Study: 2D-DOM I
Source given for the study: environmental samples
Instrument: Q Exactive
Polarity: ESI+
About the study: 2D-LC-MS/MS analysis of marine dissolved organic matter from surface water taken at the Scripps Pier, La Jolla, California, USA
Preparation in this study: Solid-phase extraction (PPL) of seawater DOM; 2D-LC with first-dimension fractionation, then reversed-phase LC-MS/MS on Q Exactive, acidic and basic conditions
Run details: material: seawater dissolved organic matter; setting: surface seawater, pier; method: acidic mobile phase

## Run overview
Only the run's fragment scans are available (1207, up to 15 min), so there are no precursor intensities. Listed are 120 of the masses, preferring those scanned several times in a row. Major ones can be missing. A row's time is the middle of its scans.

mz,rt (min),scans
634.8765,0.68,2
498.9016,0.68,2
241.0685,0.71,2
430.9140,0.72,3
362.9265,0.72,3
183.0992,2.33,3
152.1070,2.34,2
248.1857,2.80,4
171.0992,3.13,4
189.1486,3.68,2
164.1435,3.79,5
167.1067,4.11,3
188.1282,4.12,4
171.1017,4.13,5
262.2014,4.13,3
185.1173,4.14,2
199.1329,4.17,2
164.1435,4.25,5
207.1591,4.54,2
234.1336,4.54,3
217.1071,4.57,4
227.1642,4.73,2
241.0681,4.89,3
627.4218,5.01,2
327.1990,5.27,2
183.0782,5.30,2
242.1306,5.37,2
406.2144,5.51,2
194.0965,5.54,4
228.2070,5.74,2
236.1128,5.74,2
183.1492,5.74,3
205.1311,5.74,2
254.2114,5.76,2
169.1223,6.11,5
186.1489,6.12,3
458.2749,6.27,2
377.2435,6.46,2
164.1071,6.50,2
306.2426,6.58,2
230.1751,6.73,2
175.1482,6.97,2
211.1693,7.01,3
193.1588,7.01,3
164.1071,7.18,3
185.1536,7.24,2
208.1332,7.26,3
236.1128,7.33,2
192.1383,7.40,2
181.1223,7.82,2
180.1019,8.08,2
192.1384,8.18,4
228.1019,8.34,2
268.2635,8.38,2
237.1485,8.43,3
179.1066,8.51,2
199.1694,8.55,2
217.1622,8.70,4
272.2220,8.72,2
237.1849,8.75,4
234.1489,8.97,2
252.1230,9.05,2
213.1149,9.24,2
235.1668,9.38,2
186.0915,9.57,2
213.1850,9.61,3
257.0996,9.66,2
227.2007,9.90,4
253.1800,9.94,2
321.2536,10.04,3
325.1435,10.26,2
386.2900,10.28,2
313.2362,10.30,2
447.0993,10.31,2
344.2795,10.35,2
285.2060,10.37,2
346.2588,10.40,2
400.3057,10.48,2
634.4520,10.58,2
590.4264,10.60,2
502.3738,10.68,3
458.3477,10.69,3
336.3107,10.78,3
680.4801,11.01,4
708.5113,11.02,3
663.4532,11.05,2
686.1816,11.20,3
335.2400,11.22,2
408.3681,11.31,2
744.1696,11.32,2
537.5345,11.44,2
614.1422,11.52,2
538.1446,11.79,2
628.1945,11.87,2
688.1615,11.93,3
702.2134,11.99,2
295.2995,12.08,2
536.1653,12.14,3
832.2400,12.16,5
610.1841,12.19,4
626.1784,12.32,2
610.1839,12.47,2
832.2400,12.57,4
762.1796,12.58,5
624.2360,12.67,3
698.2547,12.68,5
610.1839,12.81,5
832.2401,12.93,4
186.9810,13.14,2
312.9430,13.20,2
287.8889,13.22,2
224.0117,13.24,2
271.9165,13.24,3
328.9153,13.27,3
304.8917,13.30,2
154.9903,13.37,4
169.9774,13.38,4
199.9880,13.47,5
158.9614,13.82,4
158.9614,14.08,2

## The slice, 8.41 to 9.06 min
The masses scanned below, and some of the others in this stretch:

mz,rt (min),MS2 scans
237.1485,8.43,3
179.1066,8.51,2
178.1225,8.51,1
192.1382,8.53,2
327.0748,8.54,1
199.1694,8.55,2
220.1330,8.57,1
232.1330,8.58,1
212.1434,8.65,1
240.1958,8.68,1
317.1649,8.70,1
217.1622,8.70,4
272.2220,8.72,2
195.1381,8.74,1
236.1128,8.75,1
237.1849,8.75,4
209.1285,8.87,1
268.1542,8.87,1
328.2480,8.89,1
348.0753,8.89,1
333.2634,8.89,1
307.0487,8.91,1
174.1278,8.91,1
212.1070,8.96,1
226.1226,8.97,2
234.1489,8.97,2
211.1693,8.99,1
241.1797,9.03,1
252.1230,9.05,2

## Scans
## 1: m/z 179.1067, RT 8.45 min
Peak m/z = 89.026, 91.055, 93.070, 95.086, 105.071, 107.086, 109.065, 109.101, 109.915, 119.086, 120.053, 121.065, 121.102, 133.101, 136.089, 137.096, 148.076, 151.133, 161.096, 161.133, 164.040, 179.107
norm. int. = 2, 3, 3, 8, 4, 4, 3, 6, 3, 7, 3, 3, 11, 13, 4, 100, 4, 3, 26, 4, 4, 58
Ion formula C11H15O2+; adduct and structure open. Possibly formed in the source.
Peak assignments:
  95.086 = C7H11+
  105.071 = C8H9+
  109.101 = C8H13+
  119.086 = C9H11+
  121.102 = C9H13+
  133.101 = C10H13+
  137.096 = C9H13O+
  161.096 = C11H13O+
  179.107 = C11H15O2+ (precursor)

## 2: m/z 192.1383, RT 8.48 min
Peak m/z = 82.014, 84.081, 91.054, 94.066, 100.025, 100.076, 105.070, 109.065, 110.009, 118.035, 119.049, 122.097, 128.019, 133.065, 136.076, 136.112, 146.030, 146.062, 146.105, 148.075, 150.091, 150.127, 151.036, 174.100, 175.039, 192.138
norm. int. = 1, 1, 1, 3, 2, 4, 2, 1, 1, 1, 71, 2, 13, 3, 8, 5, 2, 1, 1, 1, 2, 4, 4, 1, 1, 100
[M+H]+ of C12H17NO, probably DEET, CCN(CC)C(=O)c1cccc(C)c1.
Peak assignments:
  94.066 = C6H8N+
  100.076 = C5H10NO+
  119.049 = C8H7O+
  133.065 = C9H9O+
  136.076 = C8H10NO+
  136.112 = C9H14N+
  150.127 = C10H16N+
  192.138 = C12H18NO+ (precursor)
Candidates for C12H17NO [M+H]+, with the chance of each:
  DEET, CCN(CC)C(=O)c1cccc(C)c1, p=74%
  N,N-diethyl-4-methylbenzamide, CCN(CC)C(=O)c1ccc(C)cc1, p=8%
  something else, p=18%

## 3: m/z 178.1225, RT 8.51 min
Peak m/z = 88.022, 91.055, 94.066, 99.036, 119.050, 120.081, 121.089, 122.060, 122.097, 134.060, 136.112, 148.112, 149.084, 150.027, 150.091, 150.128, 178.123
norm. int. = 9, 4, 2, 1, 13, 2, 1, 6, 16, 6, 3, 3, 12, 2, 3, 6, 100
Tentative: 4-(Diethylamino)benzaldehyde (C11H15NO, [M+H]+), CCN(CC)c1ccc(C=O)cc1, or a close isomer.
Peak assignments:
  94.066 = C6H8N+
  122.097 = C8H12N+
  134.060 = C8H8NO+
  148.112 = C10H14N+
  149.084 = C9H11NO+•
  150.091 = C9H12NO+
  150.128 = C10H16N+
  178.123 = C11H16NO+ (precursor)

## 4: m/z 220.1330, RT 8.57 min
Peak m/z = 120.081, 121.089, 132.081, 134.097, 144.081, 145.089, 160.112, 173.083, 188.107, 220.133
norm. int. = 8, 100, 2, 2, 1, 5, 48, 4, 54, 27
Likely formula C13H17NO2 ([M+H]+, ion C13H18NO2+).
Peak assignments:
  120.081 = C8H10N+
  121.089 = C8H11N+•
  160.112 = C11H14N+
  188.107 = C12H14NO+
  220.133 = C13H18NO2+ (precursor)

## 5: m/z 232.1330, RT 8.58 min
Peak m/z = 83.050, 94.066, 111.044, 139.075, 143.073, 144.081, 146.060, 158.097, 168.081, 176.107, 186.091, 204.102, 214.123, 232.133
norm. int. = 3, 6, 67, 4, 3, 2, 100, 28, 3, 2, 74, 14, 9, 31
Likely formula C14H17NO2 ([M+H]+, ion C14H18NO2+).
Peak assignments:
  94.066 = C6H8N+
  111.044 = C6H7O2+
  139.075 = C8H11O2+
  146.060 = C9H8NO+
  158.097 = C11H12N+
  186.091 = C12H12NO+
  204.102 = C12H14NO2+
  214.123 = C14H16NO+
  232.133 = C14H18NO2+ (precursor)

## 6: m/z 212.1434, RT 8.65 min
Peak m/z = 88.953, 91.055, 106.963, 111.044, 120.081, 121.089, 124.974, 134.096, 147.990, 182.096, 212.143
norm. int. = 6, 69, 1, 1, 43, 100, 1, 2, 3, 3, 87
Likely formula C15H17N ([M+H]+, ion C15H18N+).
Peak assignments:
  91.055 = C7H7+
  120.081 = C8H10N+
  121.089 = C8H11N+•
  212.143 = C15H18N+ (precursor)
Candidates, with the chance of each:
  N-benzyl-N-ethylaniline, CCN(Cc1ccccc1)c1ccccc1 as [M+H]+, p=8%
  benzyl-dimethyl-phenylazanium, C[N+](C)(Cc1ccccc1)c1ccccc1 as [M]+, p=4%
  something else, p=88%

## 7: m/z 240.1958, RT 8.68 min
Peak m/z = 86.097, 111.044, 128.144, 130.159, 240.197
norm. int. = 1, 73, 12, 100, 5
Likely formula C14H25NO2 ([M+H]+, ion C14H26NO2+).
Peak assignments:
  111.044 = C6H7O2+
  128.144 = C8H18N+
  130.159 = C8H20N+
  240.197 = C14H26NO2+ (precursor)
Candidates for C14H25NO2 [M+H]+, with the chance of each:
  [5-[(octylamino)methyl]furan-2-yl]methanol, CCCCCCCCNCc1ccc(CO)o1, p=45%
  [5-[(dibutylamino)methyl]furan-2-yl]methanol, CCCCN(CCCC)Cc1ccc(CO)o1, p=24%
  [5-[[bis(2-methylpropyl)amino]methyl]furan-2-yl]methanol, CC(C)CN(Cc1ccc(CO)o1)CC(C)C, p=4%
  something else, p=27%

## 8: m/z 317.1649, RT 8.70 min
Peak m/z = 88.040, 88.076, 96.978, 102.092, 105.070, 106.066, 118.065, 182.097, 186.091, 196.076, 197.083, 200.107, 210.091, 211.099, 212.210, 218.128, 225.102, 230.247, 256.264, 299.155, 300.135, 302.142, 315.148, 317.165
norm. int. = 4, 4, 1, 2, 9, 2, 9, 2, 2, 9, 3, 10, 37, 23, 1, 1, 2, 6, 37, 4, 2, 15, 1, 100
Likely formula C21H20N2O ([M+H]+, ion C21H21N2O+).
Peak assignments:
  88.076 = C4H10NO+
  102.092 = C5H12NO+
  105.070 = C8H9+
  106.066 = C7H8N+
  118.065 = C8H8N+
  182.097 = C13H12N+
  186.091 = C12H12NO+
  196.076 = C13H10NO+
  200.107 = C13H14NO+
  210.091 = C14H12NO+
  211.099 = C14H13NO+•
  299.155 = C21H19N2+
  302.142 = C20H18N2O+•
  317.165 = C21H21N2O+ (precursor)

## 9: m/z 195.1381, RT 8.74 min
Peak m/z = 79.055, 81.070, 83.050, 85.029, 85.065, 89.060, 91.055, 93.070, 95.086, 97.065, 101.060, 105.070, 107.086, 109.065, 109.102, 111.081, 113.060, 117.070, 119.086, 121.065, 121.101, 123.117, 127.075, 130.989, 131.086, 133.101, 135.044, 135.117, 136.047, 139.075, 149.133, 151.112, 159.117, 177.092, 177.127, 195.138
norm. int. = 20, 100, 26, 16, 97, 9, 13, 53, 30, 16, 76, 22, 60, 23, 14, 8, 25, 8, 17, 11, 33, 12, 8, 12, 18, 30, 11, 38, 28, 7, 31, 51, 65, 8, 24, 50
Ion formula C12H19O2+; adduct and structure open.
Peak assignments:
  79.055 = C6H7+
  81.070 = C6H9+
  83.050 = C5H7O+
  85.029 = C4H5O2+
  85.065 = C5H9O+
  91.055 = C7H7+
  93.070 = C7H9+
  95.086 = C7H11+
  97.065 = C6H9O+
  101.060 = C5H9O2+
  105.070 = C8H9+
  107.086 = C8H11+
  109.065 = C7H9O+
  109.102 = C8H13+
  111.081 = C7H11O+
  113.060 = C6H9O2+
  117.070 = C9H9+
  119.086 = C9H11+
  121.065 = C8H9O+
  121.101 = C9H13+
  123.117 = C9H15+
  127.075 = C7H11O2+
  131.086 = C10H11+
  133.101 = C10H13+
  135.117 = C10H15+
  139.075 = C8H11O2+
  149.133 = C11H17+
  151.112 = C10H15O+
  159.117 = C12H15+
  177.127 = C12H17O+
  195.138 = C12H19O2+ (precursor)

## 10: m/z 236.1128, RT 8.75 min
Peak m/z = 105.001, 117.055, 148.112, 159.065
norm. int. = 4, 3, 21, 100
[M+NH4]+ of C9H14O6; a weak lead is triacetin, CC(=O)OCC(COC(C)=O)OC(C)=O or something close to it.
Peak assignments:
  159.065 = C7H11O4+
Candidates for C9H14O6 [M+NH4]+, with the chance of each:
  triacetin, CC(=O)OCC(COC(C)=O)OC(C)=O, p=48%
  something else, p=52%

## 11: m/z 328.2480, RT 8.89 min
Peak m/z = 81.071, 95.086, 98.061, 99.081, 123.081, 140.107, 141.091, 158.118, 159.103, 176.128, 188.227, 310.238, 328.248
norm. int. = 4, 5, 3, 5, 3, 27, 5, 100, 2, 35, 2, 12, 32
C18H33NO4, [M+H]+: CC(C)CC1NC(=O)CCCCCCCC(C)OC(=O)CC1O or an isomer (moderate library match).
Peak assignments:
  123.081 = C8H11O+
  140.107 = C8H14NO+
  158.118 = C8H16NO2+
  176.128 = C8H18NO3+
  310.238 = C18H32NO3+
  328.248 = C18H34NO4+ (precursor)

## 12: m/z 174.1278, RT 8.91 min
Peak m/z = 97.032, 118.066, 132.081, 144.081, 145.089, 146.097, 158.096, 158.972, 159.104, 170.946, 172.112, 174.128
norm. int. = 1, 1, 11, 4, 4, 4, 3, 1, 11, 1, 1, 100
2,2,4-Trimethyl-1,2-dihydroquinoline, C12H15N, [M+H]+, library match (level 2). SMILES CC1=CC(C)(C)Nc2ccccc21.
Peak assignments:
  118.066 = C8H8N+
  132.081 = C9H10N+
  144.081 = C10H10N+
  145.089 = C10H11N+•
  158.096 = C11H12N+
  159.104 = C11H13N+•
  174.128 = C12H16N+ (precursor)

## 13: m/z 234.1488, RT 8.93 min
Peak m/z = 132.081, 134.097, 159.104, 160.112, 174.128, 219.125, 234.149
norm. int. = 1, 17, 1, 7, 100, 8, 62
Ion formula C14H20NO2+; adduct and structure open.
Peak assignments:
  134.097 = C9H12N+
  160.112 = C11H14N+
  174.128 = C12H16N+
  234.149 = C14H20NO2+ (precursor)

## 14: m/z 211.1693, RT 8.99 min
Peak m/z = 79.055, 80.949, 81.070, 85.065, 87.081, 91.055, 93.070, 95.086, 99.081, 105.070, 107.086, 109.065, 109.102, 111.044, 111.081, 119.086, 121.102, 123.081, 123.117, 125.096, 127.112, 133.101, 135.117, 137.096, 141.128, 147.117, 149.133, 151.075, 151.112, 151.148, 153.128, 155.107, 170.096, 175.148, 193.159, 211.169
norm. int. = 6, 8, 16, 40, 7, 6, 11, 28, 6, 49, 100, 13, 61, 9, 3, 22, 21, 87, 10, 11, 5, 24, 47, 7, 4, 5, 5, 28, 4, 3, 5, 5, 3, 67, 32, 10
Likely formula C13H22O2 ([M+H]+, ion C13H23O2+).
Peak assignments:
  79.055 = C6H7+
  81.070 = C6H9+
  85.065 = C5H9O+
  87.081 = C5H11O+
  91.055 = C7H7+
  93.070 = C7H9+
  95.086 = C7H11+
  99.081 = C6H11O+
  105.070 = C8H9+
  107.086 = C8H11+
  109.065 = C7H9O+
  109.102 = C8H13+
  111.044 = C6H7O2+
  121.102 = C9H13+
  123.081 = C8H11O+
  123.117 = C9H15+
  125.096 = C8H13O+
  127.112 = C8H15O+
  133.101 = C10H13+
  135.117 = C10H15+
  137.096 = C9H13O+
  141.128 = C9H17O+
  147.117 = C11H15+
  149.133 = C11H17+
  153.128 = C10H17O+
  155.107 = C9H15O2+
  175.148 = C13H19+
  193.159 = C13H21O+
  211.169 = C13H23O2+ (precursor)

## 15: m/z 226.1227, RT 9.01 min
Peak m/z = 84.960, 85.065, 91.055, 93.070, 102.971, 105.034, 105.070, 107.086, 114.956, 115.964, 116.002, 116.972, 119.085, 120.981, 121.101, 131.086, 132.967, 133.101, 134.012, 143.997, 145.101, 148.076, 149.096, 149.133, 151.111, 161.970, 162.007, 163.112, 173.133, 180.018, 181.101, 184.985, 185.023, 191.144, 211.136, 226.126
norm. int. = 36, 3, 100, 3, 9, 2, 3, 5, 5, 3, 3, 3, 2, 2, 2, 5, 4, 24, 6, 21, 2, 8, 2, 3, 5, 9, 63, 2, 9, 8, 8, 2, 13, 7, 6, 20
Ion formula probably C15H16NO+. A better scan would help confirm this.

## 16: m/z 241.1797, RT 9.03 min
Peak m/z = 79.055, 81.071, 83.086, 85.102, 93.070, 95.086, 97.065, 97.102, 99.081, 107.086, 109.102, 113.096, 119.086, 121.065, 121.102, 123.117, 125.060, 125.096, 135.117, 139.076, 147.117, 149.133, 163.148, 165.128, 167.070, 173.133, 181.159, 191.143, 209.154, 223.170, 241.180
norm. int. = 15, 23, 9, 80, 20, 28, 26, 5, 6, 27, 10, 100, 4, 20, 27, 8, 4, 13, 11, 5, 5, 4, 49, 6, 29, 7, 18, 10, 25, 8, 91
Ion formula C14H25O3+; adduct and structure open.
Peak assignments:
  79.055 = C6H7+
  81.071 = C6H9+
  83.086 = C6H11+
  85.102 = C6H13+
  93.070 = C7H9+
  95.086 = C7H11+
  97.065 = C6H9O+
  97.102 = C7H13+
  99.081 = C6H11O+
  107.086 = C8H11+
  109.102 = C8H13+
  113.096 = C7H13O+
  119.086 = C9H11+
  121.065 = C8H9O+
  121.102 = C9H13+
  123.117 = C9H15+
  125.096 = C8H13O+
  135.117 = C10H15+
  139.076 = C8H11O2+
  147.117 = C11H15+
  149.133 = C11H17+
  163.148 = C12H19+
  165.128 = C11H17O+
  173.133 = C13H17+
  181.159 = C12H21O+
  191.143 = C13H19O+
  209.154 = C13H21O2+
  223.170 = C14H23O2+
  241.180 = C14H25O3+ (precursor)

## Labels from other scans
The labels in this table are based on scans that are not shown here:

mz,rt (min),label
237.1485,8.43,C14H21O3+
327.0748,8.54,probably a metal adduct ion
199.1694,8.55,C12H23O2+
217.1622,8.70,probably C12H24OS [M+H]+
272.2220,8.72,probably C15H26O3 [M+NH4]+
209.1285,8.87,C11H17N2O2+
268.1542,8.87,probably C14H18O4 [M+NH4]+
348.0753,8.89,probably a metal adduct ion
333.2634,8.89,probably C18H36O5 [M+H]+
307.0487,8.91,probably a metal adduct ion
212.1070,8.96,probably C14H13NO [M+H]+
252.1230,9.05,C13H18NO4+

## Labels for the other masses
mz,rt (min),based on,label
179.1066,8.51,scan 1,C11H15O2+
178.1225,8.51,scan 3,"tentatively 4-(Diethylamino)benzaldehyde or an isomer, C11H15NO [M+H]+"
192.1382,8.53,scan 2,"likely DEET, C12H17NO [M+H]+"
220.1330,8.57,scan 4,probably C13H17NO2 [M+H]+
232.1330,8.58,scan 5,probably C14H17NO2 [M+H]+
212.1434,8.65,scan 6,probably C15H17N [M+H]+
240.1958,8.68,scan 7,probably C14H25NO2 [M+H]+
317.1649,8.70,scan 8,probably C21H20N2O [M+H]+
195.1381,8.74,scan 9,C12H19O2+
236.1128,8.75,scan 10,"tentatively triacetin or an isomer, C9H14O6 [M+NH4]+"
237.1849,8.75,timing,probably [M+H-H2O]+ of the molecule that gives 272.2220 (C15H26O3)
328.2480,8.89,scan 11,"tentatively CC(C)CC1NC(=O)CCCCCCCC(C)OC(=O)CC1O or an isomer, C18H33NO4 [M+H]+"
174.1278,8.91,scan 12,"putatively 2,2,4-Trimethyl-1,2-dihydroquinoline, C12H15N [M+H]+, usually a lab contaminant"
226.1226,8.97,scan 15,tentatively C15H16NO+
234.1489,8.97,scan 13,C14H20NO2+
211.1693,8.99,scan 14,probably C13H22O2 [M+H]+
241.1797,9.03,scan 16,C14H25O3+

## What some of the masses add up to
- At 8.72 min, 2 masses probably come from one molecule, C15H26O3: 272.2220 [M+NH4]+ and 237.1849 [M+H-H2O]+.